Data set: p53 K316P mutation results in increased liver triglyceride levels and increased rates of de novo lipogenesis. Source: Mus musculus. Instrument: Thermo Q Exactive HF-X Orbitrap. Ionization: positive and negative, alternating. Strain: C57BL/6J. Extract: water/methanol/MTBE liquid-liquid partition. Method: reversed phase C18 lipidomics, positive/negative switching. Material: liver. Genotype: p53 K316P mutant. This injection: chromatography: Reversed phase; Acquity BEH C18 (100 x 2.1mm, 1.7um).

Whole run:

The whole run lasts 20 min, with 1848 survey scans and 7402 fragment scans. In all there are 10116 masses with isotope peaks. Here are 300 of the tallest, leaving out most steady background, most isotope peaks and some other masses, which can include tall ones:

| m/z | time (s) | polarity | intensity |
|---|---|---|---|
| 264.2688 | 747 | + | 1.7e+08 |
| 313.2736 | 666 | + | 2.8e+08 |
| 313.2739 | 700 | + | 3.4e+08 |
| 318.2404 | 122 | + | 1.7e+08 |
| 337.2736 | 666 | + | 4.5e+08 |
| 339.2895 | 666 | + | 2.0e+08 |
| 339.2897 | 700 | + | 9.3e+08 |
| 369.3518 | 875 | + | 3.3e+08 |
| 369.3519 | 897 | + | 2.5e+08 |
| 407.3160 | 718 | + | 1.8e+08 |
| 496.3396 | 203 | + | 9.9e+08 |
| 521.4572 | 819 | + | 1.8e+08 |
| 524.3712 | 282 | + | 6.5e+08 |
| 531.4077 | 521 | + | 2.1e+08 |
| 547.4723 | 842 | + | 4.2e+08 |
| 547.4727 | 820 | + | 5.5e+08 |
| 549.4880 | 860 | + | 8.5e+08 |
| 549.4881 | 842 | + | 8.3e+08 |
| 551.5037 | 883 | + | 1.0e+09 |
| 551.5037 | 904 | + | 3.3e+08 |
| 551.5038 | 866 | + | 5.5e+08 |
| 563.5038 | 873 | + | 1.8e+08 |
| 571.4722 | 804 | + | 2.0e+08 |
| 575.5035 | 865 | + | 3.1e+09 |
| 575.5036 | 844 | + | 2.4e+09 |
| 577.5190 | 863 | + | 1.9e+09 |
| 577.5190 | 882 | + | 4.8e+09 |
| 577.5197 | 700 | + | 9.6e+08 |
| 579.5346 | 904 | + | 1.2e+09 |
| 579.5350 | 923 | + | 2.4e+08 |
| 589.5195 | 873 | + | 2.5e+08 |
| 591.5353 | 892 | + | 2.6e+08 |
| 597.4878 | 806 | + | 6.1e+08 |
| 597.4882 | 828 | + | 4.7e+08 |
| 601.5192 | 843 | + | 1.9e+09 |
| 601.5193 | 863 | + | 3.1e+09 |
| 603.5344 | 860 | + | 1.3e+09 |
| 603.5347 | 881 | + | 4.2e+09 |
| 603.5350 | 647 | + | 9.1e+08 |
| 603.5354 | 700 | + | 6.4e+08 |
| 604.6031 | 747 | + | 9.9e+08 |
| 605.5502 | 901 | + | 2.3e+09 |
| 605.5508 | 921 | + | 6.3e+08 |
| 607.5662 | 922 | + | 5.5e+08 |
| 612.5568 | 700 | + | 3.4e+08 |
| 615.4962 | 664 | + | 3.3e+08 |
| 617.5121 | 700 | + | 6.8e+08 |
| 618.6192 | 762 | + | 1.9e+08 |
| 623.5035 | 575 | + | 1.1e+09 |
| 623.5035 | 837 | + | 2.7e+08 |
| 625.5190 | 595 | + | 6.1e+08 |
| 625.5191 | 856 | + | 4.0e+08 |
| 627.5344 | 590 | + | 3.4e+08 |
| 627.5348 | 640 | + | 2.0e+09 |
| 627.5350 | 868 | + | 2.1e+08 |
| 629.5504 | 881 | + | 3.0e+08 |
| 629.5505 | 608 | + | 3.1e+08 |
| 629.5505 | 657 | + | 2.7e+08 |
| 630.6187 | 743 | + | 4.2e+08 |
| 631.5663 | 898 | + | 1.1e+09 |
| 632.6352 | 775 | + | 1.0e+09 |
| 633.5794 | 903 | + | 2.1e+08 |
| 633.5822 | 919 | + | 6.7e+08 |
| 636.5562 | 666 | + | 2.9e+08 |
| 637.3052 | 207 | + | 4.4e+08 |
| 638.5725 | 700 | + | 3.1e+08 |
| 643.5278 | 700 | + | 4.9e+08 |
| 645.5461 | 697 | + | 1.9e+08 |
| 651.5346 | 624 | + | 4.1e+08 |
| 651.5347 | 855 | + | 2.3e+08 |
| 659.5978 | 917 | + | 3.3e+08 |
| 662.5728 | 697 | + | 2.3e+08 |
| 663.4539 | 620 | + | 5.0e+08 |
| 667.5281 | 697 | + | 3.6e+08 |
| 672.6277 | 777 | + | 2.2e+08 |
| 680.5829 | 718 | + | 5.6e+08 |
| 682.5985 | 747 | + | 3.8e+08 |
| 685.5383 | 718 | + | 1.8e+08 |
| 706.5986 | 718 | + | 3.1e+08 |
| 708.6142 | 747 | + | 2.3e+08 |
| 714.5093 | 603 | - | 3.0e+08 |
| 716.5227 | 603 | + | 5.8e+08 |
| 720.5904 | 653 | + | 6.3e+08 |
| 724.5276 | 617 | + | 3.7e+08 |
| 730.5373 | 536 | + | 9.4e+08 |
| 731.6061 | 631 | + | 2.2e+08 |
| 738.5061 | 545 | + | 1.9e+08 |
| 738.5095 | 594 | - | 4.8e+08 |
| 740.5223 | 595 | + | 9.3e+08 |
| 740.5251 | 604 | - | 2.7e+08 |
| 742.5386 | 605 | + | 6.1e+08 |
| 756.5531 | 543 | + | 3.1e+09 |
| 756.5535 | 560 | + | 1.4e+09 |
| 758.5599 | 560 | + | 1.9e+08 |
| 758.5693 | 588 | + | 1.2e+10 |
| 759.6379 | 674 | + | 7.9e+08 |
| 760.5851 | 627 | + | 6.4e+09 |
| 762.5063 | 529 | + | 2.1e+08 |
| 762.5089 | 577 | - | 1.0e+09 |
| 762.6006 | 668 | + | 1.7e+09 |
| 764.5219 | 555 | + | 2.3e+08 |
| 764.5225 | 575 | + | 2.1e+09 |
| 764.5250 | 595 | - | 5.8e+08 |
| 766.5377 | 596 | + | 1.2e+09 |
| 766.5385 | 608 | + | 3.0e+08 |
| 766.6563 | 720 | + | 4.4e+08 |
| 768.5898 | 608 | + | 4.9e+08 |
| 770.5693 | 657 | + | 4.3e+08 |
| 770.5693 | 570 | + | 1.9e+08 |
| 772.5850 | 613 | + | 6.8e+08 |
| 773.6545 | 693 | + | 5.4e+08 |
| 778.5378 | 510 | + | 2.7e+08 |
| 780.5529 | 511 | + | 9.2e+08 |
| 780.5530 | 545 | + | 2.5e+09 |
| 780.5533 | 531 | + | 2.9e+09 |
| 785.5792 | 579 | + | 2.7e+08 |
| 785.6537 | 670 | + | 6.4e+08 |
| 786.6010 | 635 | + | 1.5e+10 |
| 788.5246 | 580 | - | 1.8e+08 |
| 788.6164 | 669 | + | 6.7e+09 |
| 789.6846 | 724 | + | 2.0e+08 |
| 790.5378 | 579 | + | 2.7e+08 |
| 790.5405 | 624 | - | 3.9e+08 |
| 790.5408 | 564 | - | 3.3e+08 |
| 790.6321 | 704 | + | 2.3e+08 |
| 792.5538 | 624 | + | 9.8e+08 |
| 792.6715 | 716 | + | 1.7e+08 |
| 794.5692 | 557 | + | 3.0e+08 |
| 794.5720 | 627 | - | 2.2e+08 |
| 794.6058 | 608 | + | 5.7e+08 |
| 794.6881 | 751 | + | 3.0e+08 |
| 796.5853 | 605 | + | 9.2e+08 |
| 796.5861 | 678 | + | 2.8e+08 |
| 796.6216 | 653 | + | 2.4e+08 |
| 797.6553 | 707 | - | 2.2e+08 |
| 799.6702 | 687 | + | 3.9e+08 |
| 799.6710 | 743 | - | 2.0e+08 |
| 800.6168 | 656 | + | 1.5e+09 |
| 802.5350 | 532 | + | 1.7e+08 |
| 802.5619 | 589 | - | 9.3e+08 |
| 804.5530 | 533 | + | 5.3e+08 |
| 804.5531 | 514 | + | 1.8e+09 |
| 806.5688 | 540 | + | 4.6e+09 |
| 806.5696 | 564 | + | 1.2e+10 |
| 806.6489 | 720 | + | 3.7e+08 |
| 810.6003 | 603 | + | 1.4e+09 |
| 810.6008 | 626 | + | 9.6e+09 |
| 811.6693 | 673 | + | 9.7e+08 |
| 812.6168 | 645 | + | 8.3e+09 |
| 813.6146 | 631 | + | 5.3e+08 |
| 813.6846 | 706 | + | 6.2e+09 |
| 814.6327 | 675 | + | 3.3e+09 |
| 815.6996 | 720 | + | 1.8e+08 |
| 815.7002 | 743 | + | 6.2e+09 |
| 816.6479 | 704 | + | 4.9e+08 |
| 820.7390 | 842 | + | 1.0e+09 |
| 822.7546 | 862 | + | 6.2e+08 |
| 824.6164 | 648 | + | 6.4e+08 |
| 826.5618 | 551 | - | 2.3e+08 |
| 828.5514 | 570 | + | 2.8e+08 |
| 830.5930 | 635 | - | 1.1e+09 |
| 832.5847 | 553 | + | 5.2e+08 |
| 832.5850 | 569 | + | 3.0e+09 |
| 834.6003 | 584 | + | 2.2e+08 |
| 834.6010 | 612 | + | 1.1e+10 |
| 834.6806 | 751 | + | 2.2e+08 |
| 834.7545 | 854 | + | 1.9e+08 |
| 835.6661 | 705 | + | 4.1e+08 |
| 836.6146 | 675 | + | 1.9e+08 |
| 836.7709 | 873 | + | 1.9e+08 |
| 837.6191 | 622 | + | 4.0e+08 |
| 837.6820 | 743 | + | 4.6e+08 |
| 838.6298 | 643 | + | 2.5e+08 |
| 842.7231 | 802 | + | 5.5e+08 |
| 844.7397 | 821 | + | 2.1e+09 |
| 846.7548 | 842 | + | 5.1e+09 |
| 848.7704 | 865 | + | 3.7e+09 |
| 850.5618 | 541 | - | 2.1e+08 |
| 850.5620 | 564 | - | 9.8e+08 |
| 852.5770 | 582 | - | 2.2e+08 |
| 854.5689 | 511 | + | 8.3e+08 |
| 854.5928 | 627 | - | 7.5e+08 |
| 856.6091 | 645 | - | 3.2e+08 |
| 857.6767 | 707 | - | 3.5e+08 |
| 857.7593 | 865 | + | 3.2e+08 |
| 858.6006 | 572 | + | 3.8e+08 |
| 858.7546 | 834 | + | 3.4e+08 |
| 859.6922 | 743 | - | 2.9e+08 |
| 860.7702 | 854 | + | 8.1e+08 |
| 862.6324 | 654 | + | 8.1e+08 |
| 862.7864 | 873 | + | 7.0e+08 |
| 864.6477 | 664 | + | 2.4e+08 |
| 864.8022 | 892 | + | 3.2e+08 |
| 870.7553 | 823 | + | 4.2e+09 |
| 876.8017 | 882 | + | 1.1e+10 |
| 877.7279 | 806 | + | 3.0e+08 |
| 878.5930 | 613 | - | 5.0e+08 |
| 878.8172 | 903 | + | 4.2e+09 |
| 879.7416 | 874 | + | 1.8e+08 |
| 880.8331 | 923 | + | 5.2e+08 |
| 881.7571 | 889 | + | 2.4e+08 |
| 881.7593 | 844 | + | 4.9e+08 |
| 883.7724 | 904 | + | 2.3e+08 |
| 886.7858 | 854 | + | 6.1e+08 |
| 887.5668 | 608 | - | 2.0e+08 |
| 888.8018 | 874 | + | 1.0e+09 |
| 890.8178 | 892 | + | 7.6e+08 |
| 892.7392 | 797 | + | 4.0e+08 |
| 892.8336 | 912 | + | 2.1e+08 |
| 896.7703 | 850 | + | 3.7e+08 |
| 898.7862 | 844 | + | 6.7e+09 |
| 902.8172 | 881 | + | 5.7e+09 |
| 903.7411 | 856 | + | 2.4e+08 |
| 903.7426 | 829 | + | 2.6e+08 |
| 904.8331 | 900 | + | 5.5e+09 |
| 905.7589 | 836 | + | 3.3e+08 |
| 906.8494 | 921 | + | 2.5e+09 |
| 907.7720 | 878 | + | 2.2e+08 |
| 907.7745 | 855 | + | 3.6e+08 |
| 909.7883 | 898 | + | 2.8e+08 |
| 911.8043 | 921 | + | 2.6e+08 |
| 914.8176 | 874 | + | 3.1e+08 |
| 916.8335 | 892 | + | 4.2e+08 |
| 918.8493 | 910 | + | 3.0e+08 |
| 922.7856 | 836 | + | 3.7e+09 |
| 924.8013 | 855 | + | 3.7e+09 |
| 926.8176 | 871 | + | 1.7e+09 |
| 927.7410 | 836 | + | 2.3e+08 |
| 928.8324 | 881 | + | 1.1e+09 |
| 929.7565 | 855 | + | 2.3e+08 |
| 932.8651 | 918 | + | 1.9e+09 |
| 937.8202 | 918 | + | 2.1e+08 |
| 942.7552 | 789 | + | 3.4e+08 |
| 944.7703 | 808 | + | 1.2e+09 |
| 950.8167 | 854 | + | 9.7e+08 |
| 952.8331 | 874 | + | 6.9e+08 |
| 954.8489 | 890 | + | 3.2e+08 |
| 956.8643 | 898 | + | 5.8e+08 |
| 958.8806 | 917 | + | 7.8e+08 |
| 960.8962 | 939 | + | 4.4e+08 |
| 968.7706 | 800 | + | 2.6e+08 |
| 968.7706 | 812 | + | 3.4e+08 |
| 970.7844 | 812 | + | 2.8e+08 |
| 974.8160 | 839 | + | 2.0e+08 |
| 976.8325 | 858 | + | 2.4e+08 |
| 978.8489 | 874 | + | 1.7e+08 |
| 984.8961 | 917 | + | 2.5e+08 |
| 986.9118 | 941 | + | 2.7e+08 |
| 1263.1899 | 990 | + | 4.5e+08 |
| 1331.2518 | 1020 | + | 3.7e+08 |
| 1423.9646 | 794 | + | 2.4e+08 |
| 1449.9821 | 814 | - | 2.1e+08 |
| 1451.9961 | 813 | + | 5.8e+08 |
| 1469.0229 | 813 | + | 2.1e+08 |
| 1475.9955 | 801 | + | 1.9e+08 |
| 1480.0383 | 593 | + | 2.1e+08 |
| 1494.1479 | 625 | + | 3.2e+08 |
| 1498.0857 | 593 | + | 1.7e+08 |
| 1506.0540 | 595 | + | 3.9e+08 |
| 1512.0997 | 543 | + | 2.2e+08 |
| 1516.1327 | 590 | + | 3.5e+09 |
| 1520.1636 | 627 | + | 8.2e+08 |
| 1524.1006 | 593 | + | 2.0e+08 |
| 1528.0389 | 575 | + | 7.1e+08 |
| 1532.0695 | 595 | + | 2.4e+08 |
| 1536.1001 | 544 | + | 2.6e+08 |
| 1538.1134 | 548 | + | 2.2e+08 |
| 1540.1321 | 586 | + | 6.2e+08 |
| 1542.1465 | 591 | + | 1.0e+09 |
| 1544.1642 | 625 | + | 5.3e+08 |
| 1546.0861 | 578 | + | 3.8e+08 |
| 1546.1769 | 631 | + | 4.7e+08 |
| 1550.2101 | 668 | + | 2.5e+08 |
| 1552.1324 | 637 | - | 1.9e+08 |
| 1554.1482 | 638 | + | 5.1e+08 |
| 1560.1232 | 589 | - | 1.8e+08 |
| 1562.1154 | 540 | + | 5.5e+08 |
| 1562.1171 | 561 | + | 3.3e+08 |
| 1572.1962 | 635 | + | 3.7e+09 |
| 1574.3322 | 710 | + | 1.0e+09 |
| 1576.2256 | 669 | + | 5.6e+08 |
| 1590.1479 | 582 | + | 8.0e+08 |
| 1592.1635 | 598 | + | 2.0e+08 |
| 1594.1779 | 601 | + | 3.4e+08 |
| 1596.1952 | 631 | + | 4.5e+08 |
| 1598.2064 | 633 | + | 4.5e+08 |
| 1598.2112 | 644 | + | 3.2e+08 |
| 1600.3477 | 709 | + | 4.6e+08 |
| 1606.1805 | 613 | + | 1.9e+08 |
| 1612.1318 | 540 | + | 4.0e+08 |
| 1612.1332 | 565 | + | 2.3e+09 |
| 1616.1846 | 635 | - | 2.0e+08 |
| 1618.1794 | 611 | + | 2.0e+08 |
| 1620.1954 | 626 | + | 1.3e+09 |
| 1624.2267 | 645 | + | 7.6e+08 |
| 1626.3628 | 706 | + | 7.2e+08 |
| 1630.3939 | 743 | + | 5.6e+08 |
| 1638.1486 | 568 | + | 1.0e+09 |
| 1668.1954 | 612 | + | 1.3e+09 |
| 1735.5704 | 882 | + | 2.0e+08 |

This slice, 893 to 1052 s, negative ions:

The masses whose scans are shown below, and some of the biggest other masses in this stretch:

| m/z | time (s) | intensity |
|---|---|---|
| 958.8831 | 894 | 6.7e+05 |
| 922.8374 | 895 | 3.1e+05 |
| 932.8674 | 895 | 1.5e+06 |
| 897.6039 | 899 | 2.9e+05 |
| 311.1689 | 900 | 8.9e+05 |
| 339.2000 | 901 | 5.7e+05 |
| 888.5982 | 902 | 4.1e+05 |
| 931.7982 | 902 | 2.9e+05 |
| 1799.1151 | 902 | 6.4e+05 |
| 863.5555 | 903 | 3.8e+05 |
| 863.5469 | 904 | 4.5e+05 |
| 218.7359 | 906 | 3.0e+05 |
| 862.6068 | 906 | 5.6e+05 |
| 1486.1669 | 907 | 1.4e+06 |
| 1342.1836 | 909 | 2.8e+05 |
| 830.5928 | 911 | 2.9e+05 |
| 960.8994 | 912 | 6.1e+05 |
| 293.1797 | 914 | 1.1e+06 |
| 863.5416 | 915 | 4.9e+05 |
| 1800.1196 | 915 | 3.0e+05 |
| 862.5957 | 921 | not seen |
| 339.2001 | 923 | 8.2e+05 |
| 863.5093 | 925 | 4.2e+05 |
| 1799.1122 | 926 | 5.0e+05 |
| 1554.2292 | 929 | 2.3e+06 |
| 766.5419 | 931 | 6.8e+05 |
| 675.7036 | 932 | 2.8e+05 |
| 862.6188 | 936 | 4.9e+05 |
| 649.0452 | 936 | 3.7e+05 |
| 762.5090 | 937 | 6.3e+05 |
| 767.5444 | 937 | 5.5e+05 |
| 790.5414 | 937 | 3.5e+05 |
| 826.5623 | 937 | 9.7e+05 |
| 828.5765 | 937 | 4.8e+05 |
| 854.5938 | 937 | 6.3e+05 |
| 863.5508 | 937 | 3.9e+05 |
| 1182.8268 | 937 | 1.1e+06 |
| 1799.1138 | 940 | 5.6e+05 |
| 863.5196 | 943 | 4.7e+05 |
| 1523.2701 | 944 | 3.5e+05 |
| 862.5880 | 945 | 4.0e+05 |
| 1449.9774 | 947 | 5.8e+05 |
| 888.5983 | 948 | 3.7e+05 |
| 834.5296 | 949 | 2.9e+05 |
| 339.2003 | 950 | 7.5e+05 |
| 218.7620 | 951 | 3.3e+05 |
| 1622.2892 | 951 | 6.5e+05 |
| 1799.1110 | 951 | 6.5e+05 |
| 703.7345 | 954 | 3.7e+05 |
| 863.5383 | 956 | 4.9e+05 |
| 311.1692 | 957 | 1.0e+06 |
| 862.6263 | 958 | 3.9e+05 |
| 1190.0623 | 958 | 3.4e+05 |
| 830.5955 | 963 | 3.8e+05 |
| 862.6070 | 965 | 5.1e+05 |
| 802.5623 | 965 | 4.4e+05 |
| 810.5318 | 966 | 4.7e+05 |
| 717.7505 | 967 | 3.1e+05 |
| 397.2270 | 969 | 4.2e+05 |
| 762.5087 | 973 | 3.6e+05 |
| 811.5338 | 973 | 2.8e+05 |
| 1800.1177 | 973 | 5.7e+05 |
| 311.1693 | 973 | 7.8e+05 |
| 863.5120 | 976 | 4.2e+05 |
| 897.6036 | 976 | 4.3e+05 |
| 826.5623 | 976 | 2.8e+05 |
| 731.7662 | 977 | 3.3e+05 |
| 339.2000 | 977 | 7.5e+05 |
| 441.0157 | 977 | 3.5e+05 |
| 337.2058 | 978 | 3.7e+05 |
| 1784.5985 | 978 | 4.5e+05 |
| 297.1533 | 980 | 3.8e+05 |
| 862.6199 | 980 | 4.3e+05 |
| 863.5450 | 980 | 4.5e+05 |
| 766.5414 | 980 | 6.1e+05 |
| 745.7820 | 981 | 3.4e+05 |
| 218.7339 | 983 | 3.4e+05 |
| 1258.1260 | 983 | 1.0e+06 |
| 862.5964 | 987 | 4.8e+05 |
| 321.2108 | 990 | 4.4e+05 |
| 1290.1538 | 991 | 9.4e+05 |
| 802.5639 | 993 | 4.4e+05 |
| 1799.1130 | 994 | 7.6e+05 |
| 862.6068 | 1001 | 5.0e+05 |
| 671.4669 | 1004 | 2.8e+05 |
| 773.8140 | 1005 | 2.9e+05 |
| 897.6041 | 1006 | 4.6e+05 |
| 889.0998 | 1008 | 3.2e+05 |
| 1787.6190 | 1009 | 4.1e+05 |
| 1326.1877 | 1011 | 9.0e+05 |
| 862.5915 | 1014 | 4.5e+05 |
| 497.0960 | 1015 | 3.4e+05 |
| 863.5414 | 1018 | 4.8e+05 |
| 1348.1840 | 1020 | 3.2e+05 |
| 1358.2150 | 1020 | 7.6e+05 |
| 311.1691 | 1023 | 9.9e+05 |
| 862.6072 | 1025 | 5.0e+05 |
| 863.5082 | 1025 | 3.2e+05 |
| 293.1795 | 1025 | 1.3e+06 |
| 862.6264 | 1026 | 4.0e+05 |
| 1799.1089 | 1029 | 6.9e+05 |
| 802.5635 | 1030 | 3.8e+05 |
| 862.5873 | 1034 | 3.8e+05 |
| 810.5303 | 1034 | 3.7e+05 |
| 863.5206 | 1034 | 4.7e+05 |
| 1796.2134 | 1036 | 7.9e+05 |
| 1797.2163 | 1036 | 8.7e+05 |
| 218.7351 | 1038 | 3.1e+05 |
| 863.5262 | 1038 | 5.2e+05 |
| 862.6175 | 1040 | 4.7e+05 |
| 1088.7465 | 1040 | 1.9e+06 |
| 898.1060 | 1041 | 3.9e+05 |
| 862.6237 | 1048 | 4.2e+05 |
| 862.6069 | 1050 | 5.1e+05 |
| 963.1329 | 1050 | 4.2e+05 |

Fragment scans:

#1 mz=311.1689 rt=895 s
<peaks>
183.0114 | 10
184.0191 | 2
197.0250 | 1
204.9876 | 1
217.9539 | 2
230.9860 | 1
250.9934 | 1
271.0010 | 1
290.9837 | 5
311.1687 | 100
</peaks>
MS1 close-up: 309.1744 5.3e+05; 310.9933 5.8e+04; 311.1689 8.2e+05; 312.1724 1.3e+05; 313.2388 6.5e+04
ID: Ion formula C17H27O3S-; adduct and structure open. This scan alone may not settle the call.

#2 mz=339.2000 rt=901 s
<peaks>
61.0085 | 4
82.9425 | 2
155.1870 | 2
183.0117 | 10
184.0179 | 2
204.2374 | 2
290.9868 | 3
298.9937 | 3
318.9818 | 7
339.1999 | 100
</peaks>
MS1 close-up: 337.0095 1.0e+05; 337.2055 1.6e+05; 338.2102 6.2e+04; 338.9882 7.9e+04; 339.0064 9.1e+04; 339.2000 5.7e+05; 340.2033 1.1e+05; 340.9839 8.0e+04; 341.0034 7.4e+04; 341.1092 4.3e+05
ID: Likely formula C19H32O3S ([M-H]-, ion C19H31O3S-).

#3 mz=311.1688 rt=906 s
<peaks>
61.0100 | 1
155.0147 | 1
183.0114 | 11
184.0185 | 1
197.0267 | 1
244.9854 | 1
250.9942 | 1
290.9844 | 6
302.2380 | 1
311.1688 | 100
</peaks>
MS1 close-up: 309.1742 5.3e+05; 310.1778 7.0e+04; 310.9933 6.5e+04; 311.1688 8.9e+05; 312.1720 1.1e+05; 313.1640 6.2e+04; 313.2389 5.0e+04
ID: Ion formula C17H27O3S-; adduct and structure open.

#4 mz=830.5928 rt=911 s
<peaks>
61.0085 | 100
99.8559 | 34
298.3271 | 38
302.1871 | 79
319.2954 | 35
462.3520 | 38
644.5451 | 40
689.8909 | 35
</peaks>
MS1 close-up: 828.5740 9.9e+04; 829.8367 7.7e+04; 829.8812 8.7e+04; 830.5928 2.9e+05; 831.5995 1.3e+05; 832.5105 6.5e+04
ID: Ion formula probably C45H85NO10P-.

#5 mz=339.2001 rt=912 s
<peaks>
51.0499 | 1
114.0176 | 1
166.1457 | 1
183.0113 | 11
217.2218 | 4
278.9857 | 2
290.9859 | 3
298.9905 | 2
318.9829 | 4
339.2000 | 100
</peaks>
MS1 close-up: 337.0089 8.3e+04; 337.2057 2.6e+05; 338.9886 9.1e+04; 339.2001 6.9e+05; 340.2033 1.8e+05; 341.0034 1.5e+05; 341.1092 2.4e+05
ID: Likely formula C19H32O3S ([M-H]-, ion C19H31O3S-).

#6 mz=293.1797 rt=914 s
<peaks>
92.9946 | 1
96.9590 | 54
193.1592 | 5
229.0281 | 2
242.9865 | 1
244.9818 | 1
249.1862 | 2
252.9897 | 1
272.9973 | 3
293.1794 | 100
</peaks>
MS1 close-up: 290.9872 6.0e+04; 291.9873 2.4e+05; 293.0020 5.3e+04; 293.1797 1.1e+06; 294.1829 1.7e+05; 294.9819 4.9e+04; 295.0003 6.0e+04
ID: Likely formula C14H30O4S ([M-H]-, ion C14H29O4S-).

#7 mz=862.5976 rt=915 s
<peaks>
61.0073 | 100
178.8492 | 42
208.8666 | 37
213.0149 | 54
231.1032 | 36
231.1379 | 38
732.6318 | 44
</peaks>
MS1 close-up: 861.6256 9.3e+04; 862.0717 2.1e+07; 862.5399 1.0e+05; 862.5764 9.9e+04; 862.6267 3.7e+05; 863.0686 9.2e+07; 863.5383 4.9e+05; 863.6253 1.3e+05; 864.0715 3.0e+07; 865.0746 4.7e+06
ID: Ion formula probably C49H85NO9P-.

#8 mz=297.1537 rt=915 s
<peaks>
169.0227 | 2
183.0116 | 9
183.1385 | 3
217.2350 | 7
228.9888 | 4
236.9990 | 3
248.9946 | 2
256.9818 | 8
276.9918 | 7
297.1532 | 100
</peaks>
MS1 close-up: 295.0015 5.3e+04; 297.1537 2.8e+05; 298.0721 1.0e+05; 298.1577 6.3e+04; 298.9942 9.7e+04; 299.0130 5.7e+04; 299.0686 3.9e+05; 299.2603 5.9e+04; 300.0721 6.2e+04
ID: Likely formula C16H26O3S ([M-H]-, ion C16H25O3S-).

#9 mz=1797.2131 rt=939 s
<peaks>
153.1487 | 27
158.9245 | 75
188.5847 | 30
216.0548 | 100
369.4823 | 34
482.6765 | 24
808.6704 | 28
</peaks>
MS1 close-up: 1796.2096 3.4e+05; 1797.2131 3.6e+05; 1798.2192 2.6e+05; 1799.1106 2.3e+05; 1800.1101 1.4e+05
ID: Ion formula probably C94H177N2O25P2-. What was isolated is the M+1 isotope of that ion.

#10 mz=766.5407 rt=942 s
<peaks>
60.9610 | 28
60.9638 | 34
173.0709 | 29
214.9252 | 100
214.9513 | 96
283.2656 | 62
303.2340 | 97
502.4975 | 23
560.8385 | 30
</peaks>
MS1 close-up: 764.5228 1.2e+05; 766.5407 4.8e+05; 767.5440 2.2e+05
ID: Ion formula probably C43H77NO8P-. This scan alone may not settle the call. Much of the strong signal is not assigned to this ion.

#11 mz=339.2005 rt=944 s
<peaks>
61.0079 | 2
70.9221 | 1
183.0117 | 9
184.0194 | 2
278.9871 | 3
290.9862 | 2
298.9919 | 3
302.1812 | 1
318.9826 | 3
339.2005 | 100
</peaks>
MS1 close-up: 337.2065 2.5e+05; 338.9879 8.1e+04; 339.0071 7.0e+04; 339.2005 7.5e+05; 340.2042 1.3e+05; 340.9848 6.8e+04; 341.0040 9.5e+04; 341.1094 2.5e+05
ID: Likely formula C19H32O3S ([M-H]-, ion C19H31O3S-).

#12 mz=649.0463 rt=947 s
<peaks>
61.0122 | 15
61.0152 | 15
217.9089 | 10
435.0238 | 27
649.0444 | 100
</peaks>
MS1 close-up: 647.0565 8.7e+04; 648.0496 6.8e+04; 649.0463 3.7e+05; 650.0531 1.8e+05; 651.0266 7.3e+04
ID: Reads as inorganic or metal-containing ion. This scan alone may not settle the call.

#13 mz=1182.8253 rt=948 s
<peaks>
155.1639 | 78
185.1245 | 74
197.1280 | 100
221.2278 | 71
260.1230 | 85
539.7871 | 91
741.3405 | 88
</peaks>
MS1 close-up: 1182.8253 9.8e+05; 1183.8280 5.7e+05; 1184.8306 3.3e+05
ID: Ion formula probably C62H108N11O11-. Another ion of the same compound would help confirm this.

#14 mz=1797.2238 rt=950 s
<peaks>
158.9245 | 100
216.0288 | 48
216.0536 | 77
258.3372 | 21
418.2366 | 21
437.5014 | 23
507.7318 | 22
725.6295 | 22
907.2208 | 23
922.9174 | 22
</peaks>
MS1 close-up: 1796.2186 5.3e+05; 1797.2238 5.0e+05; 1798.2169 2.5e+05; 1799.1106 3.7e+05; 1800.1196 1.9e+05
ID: Ion formula probably C94H177N2O25P2-. What was isolated is the M+1 isotope of that ion.

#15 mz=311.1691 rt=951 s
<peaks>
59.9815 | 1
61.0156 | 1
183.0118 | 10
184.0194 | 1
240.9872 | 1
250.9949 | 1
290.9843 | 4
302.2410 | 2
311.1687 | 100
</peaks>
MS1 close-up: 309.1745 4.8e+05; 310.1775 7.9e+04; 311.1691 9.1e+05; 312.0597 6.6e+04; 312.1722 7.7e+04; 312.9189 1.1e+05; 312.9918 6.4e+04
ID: Likely formula C17H28O3S ([M-H]-, ion C17H27O3S-).

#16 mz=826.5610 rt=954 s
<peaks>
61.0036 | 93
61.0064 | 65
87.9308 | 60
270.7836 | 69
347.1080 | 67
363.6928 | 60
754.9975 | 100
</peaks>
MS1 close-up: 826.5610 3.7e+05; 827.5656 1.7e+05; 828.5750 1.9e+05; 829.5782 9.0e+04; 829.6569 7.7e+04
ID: Ion formula probably C45H81NO10P-. Much of the strong signal is not assigned to this ion.

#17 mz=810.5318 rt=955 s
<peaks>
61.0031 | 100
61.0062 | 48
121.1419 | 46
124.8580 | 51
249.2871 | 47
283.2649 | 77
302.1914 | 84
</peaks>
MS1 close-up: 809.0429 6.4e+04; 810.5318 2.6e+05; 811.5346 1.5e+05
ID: Ion formula C44H77NO10P-; adduct and structure open. This scan alone may not settle the call. Much of the strong signal is not assigned to this ion.

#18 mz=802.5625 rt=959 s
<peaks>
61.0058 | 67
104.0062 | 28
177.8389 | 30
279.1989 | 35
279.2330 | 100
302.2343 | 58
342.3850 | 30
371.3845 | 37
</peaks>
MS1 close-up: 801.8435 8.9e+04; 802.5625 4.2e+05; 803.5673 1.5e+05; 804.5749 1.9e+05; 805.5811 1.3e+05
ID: Tentatively the lipid PC 34:2 (C42H80NO8P, [M+HCOO]-).
Peak assignments:
  302.2343: C16H32NO4-
  279.2330: C18H31O2-

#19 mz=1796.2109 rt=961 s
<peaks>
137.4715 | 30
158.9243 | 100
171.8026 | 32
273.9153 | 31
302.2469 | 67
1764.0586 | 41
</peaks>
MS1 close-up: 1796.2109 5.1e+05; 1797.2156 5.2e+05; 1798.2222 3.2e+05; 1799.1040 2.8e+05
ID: Ion formula probably C94H177N2O25P2-. Much of the strong signal is not assigned to this ion.

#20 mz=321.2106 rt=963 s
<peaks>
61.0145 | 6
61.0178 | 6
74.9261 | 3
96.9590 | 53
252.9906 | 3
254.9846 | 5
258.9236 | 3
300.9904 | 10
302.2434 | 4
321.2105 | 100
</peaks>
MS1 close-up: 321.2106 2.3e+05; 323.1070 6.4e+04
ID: Likely formula C16H34O4S ([M-H]-, ion C16H33O4S-).

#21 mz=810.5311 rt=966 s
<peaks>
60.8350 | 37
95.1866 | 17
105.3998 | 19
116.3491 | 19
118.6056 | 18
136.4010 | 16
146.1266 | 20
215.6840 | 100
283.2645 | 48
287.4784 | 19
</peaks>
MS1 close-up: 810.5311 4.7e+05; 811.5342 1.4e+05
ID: Ion formula probably C44H77NO10P-. This scan alone may not settle the call. Much of the strong signal is not assigned to this ion.

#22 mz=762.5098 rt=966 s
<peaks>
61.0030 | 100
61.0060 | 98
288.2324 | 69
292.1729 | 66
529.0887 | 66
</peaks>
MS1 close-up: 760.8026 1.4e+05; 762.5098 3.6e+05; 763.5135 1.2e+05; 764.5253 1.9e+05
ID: Ion formula probably C43H73NO8P-. This scan alone may not settle the call. Much of the strong signal is not assigned to this ion.

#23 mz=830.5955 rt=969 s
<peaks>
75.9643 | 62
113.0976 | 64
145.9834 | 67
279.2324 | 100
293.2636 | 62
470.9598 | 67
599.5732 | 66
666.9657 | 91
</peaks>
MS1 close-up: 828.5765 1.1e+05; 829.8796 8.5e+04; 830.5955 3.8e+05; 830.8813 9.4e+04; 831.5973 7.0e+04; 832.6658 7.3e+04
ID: Ion formula probably C45H85NO10P-. This scan alone may not settle the call.

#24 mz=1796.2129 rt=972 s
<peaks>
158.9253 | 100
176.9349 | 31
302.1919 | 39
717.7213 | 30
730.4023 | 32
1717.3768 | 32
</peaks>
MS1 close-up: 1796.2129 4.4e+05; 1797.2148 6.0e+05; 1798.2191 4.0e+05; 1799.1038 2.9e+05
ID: Ion formula probably C94H177N2O25P2-. Much of the strong signal is not assigned to this ion.

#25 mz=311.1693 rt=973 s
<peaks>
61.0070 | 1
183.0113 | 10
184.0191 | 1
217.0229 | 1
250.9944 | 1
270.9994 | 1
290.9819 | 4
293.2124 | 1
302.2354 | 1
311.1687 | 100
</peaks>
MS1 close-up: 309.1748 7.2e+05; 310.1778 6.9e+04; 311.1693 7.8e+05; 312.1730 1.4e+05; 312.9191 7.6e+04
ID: Likely formula C17H28O3S ([M-H]-, ion C17H27O3S-).

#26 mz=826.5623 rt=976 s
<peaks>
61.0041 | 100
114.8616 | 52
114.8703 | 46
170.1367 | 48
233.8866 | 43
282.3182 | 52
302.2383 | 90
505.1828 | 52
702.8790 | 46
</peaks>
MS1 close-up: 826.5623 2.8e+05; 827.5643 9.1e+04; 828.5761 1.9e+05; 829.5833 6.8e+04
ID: Ion formula probably C45H81NO10P-. This scan alone may not settle the call. Much of the strong signal is not assigned to this ion.

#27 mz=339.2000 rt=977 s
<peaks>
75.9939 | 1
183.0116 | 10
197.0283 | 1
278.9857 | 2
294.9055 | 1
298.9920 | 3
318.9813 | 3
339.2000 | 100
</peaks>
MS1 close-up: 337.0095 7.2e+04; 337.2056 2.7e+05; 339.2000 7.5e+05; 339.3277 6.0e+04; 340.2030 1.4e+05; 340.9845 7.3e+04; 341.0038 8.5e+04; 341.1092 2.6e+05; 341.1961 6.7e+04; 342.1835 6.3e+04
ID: Likely formula C19H32O3S ([M-H]-, ion C19H31O3S-).

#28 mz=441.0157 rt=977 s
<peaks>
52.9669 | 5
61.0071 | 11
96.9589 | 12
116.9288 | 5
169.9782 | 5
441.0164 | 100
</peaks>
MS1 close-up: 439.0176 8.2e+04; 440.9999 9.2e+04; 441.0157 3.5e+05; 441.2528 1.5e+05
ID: Reads as inorganic or metal-containing ion.

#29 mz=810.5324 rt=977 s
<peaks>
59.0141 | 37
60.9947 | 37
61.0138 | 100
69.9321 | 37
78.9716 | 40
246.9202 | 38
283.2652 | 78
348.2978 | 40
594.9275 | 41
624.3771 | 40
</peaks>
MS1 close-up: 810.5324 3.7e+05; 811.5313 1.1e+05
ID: Ion formula probably C44H77NO10P-. This scan alone may not settle the call. Much of the strong signal is not assigned to this ion.

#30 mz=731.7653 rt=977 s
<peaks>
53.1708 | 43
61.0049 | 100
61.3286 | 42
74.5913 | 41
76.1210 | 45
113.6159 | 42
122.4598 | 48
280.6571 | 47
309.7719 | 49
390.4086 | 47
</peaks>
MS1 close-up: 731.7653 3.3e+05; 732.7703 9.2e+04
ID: Ion formula probably C50H99O2-. Much of the strong signal is not assigned to this ion.

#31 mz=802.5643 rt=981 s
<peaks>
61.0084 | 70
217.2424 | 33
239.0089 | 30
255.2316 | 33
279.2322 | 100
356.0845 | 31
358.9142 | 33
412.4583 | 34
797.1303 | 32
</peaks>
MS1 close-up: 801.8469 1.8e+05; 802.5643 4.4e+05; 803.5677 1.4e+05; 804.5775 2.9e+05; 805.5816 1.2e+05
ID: Ion formula C43H81NO10P-; adduct and structure open. This scan alone may not settle the call.

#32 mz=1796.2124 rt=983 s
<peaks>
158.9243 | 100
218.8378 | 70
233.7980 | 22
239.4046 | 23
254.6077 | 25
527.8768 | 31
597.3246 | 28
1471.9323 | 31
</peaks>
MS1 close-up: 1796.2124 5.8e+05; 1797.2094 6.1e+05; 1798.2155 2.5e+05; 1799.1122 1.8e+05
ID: Ion formula probably C94H177N2O25P2-. Much of the strong signal is not assigned to this ion.

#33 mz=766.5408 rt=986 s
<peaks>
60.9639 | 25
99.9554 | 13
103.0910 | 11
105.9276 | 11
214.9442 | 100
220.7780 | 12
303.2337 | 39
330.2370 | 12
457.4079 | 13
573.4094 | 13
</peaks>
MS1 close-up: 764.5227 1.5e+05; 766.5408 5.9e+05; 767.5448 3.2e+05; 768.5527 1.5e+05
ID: Ion formula C43H77NO8P-; adduct and structure open. This scan alone may not settle the call. Much of the strong signal is not assigned to this ion.

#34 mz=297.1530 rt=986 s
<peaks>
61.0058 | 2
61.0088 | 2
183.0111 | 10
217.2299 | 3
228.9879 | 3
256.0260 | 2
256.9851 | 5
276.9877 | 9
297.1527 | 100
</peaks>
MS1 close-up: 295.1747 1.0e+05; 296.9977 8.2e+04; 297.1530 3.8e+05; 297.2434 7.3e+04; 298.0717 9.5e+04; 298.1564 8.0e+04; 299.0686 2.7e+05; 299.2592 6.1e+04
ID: Likely formula C16H26O3S ([M-H]-, ion C16H25O3S-).

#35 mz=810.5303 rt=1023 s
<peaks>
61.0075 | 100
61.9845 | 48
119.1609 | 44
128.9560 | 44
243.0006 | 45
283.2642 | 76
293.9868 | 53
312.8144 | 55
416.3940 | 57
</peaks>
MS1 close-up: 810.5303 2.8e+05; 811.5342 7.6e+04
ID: Ion formula probably C44H77NO10P-.

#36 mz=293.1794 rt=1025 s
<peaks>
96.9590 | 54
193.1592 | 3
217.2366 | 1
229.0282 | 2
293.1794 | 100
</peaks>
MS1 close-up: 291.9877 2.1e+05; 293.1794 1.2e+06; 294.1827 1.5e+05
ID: Likely formula C14H30O4S ([M-H]-, ion C14H29O4S-).

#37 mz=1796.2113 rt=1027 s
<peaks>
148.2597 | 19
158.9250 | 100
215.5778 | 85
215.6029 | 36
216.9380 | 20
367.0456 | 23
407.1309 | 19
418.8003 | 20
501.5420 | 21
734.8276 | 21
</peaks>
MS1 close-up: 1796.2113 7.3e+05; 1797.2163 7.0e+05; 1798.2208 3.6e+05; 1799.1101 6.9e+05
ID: Ion formula probably C94H177N2O25P2-. Much of the strong signal is not assigned to this ion.

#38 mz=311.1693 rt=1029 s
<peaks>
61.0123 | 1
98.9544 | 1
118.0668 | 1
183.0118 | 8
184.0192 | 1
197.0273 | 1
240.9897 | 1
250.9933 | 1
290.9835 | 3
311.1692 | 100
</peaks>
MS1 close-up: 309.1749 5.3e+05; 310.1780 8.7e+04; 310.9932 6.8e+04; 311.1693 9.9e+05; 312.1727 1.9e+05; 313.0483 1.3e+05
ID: Ion formula C17H27O3S-; adduct and structure open.

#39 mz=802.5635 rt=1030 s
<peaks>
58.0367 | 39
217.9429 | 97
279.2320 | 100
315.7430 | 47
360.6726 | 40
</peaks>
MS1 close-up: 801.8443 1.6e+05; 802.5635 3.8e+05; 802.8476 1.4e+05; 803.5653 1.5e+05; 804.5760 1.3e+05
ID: Ion formula probably C43H81NO10P-. This scan alone may not settle the call. Much of the strong signal is not assigned to this ion.

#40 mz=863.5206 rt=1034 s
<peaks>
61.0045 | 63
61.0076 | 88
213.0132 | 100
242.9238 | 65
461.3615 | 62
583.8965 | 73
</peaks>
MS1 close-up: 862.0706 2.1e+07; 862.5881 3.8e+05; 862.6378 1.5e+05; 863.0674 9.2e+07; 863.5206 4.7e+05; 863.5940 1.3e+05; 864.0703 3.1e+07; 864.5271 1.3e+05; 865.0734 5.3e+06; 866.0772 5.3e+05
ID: Ion formula probably C47H75O14-. This scan alone may not settle the call. The spectrum may be mixed.

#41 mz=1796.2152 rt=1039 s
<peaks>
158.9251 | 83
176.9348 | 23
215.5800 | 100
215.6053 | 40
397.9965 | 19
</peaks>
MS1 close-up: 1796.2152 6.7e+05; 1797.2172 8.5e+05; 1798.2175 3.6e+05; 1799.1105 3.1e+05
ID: Ion formula probably C94H177N2O25P2-. Much of the strong signal is not assigned to this ion.

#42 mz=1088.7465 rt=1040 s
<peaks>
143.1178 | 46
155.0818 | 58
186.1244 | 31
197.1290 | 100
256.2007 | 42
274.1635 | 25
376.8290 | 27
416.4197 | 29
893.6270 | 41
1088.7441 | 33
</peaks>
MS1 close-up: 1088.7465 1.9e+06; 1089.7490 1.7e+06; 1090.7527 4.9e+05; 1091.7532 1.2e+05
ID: Ion formula probably C55H98N11O11-. This scan alone may not settle the call.
Ranked candidates for C55H99N11O11 [M-H]-:
  CCC1NC(=O)CN(C)C(=O)C(C(C)C)N(C)C(=O)C(CC(C)C)N(C)C(=O)C(CC(C)C)N(C)C(=O)C(C)NC(=O)C(C)NC(=O)C(CC(C)C)N(C)C(=O)C(C(C)C)NC(=O)C(CC(C)C)N(C)C(=O)CN(C)C1=O: 18%
  other: 82%
Peak assignments:
  1088.7441: C55H98N11O11- precursor
  416.4197: C20H50N9-
  274.1635: C9H20N7O3-
  256.2007: C9H22N9-
  197.1290: C8H15N5O-•
  155.0818: C5H9N5O-•

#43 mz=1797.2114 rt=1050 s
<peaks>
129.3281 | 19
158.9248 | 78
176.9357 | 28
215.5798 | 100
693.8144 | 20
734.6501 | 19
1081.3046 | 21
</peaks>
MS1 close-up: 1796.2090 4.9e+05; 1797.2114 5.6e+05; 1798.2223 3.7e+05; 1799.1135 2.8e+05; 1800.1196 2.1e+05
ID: Ion formula probably C94H177N2O25P2-. What was isolated is the M+1 isotope of that ion.

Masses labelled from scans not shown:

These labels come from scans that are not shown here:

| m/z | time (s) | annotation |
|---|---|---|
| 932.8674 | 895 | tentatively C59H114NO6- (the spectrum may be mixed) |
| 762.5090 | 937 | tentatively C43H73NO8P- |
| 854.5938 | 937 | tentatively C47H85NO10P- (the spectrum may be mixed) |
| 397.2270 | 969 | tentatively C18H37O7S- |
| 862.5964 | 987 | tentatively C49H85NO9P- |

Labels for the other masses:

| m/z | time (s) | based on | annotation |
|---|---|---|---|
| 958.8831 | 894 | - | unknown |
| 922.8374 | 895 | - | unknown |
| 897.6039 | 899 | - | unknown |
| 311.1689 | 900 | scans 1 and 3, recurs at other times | probably C17H27O3S- (perhaps background, or a peak's tail) |
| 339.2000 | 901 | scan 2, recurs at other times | probably C19H32O3S [M-H]- (perhaps background, or a peak's tail) |
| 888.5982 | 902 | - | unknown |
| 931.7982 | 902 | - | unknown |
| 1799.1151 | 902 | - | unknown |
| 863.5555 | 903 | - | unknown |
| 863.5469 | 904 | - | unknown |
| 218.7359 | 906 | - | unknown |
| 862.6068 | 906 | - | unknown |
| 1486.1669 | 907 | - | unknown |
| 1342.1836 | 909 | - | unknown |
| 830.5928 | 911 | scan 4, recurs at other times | tentatively C45H85NO10P- (perhaps background, or a peak's tail) |
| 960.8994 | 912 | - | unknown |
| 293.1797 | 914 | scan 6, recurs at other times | probably C14H30O4S [M-H]- (perhaps background, or a peak's tail) |
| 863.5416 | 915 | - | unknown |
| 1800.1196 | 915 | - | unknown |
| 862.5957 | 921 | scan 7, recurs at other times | tentatively C49H85NO9P- (not in the survey scan, so doubtful) (perhaps background, or a peak's tail) |
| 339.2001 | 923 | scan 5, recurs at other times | probably C19H32O3S [M-H]- (perhaps background, or a peak's tail) |
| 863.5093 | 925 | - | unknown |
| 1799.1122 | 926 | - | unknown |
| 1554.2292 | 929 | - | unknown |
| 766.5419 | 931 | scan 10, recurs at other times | tentatively C43H77NO8P- (the spectrum may be mixed) (perhaps background, or a peak's tail) |
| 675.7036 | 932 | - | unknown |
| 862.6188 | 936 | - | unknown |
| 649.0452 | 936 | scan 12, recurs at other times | probably an inorganic or metal-containing ion (perhaps background, or a peak's tail) |
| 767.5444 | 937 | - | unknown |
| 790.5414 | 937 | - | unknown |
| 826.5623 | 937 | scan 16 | tentatively C45H81NO10P- (the spectrum may be mixed) |
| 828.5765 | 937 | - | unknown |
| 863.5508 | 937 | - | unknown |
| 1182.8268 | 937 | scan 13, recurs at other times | tentatively C62H108N11O11- (perhaps background, or a peak's tail) |
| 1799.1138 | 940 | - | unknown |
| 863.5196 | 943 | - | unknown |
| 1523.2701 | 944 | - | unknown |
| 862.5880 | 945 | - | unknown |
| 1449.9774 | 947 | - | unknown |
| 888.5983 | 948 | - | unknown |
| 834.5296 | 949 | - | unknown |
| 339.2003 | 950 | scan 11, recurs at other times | probably C19H32O3S [M-H]- (perhaps background, or a peak's tail) |
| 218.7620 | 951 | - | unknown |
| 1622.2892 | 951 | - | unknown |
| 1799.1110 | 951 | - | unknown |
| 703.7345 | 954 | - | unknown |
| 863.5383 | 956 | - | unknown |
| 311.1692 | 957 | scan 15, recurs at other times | probably C17H28O3S [M-H]- (perhaps background, or a peak's tail) |
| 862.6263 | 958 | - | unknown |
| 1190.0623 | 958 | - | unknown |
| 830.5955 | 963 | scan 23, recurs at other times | tentatively C45H85NO10P- (perhaps background, or a peak's tail) |
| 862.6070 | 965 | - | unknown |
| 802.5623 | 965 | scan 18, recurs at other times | tentatively PC 34:2, C42H80NO8P [M+HCOO]- (perhaps background, or a peak's tail) |
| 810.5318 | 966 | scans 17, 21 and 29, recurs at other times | probably C44H77NO10P- (the spectrum may be mixed) (perhaps background, or a peak's tail) |
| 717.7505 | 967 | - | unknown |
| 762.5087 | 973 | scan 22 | tentatively C43H73NO8P- (the spectrum may be mixed) |
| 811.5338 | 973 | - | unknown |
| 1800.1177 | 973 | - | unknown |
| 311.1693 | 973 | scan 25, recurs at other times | probably C17H28O3S [M-H]- (perhaps background, or a peak's tail) |
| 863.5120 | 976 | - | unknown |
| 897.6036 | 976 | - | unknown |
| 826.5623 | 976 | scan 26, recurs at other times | tentatively C45H81NO10P- (the spectrum may be mixed) (perhaps background, or a peak's tail) |
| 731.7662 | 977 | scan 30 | tentatively C50H99O2- (the spectrum may be mixed) |
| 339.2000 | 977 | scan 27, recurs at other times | probably C19H32O3S [M-H]- (perhaps background, or a peak's tail) |
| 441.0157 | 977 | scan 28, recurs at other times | probably an inorganic or metal-containing ion (perhaps background, or a peak's tail) |
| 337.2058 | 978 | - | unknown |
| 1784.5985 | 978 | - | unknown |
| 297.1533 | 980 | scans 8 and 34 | probably C16H26O3S [M-H]- |
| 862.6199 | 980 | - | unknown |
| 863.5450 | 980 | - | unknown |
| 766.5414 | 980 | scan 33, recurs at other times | probably C43H77NO8P- (the spectrum may be mixed) (perhaps background, or a peak's tail) |
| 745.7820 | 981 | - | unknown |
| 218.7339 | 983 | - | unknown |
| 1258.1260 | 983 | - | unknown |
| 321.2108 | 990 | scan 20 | probably C16H34O4S [M-H]- |
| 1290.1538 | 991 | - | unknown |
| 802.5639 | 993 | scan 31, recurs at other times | probably C43H81NO10P- (perhaps background, or a peak's tail) |
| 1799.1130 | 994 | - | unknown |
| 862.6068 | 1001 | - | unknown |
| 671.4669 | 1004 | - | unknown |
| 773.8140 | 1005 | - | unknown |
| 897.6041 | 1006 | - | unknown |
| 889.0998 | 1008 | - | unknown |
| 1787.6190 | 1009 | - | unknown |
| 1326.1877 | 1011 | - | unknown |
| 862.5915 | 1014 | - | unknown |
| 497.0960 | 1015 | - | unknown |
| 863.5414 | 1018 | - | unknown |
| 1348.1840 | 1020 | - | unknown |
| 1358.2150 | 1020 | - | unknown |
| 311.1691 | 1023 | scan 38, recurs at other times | probably C17H27O3S- (perhaps background, or a peak's tail) |
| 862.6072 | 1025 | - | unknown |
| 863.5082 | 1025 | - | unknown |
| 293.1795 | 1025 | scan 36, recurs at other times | probably C14H30O4S [M-H]- (perhaps background, or a peak's tail) |
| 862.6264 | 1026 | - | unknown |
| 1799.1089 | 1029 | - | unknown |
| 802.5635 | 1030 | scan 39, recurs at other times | tentatively C43H81NO10P- (the spectrum may be mixed) (perhaps background, or a peak's tail) |
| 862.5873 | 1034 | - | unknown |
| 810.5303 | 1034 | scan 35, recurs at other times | tentatively C44H77NO10P- (perhaps background, or a peak's tail) |
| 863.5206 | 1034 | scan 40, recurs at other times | tentatively C47H75O14- (the spectrum may be mixed) (perhaps background, or a peak's tail) |
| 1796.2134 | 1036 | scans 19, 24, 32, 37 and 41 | tentatively C94H177N2O25P2- (the spectrum may be mixed) |
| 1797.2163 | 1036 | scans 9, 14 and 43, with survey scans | probably an isotope peak of 1796.2134 |
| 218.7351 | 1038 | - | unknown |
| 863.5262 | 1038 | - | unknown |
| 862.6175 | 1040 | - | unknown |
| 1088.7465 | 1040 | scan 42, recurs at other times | tentatively C55H98N11O11- (perhaps background, or a peak's tail) |
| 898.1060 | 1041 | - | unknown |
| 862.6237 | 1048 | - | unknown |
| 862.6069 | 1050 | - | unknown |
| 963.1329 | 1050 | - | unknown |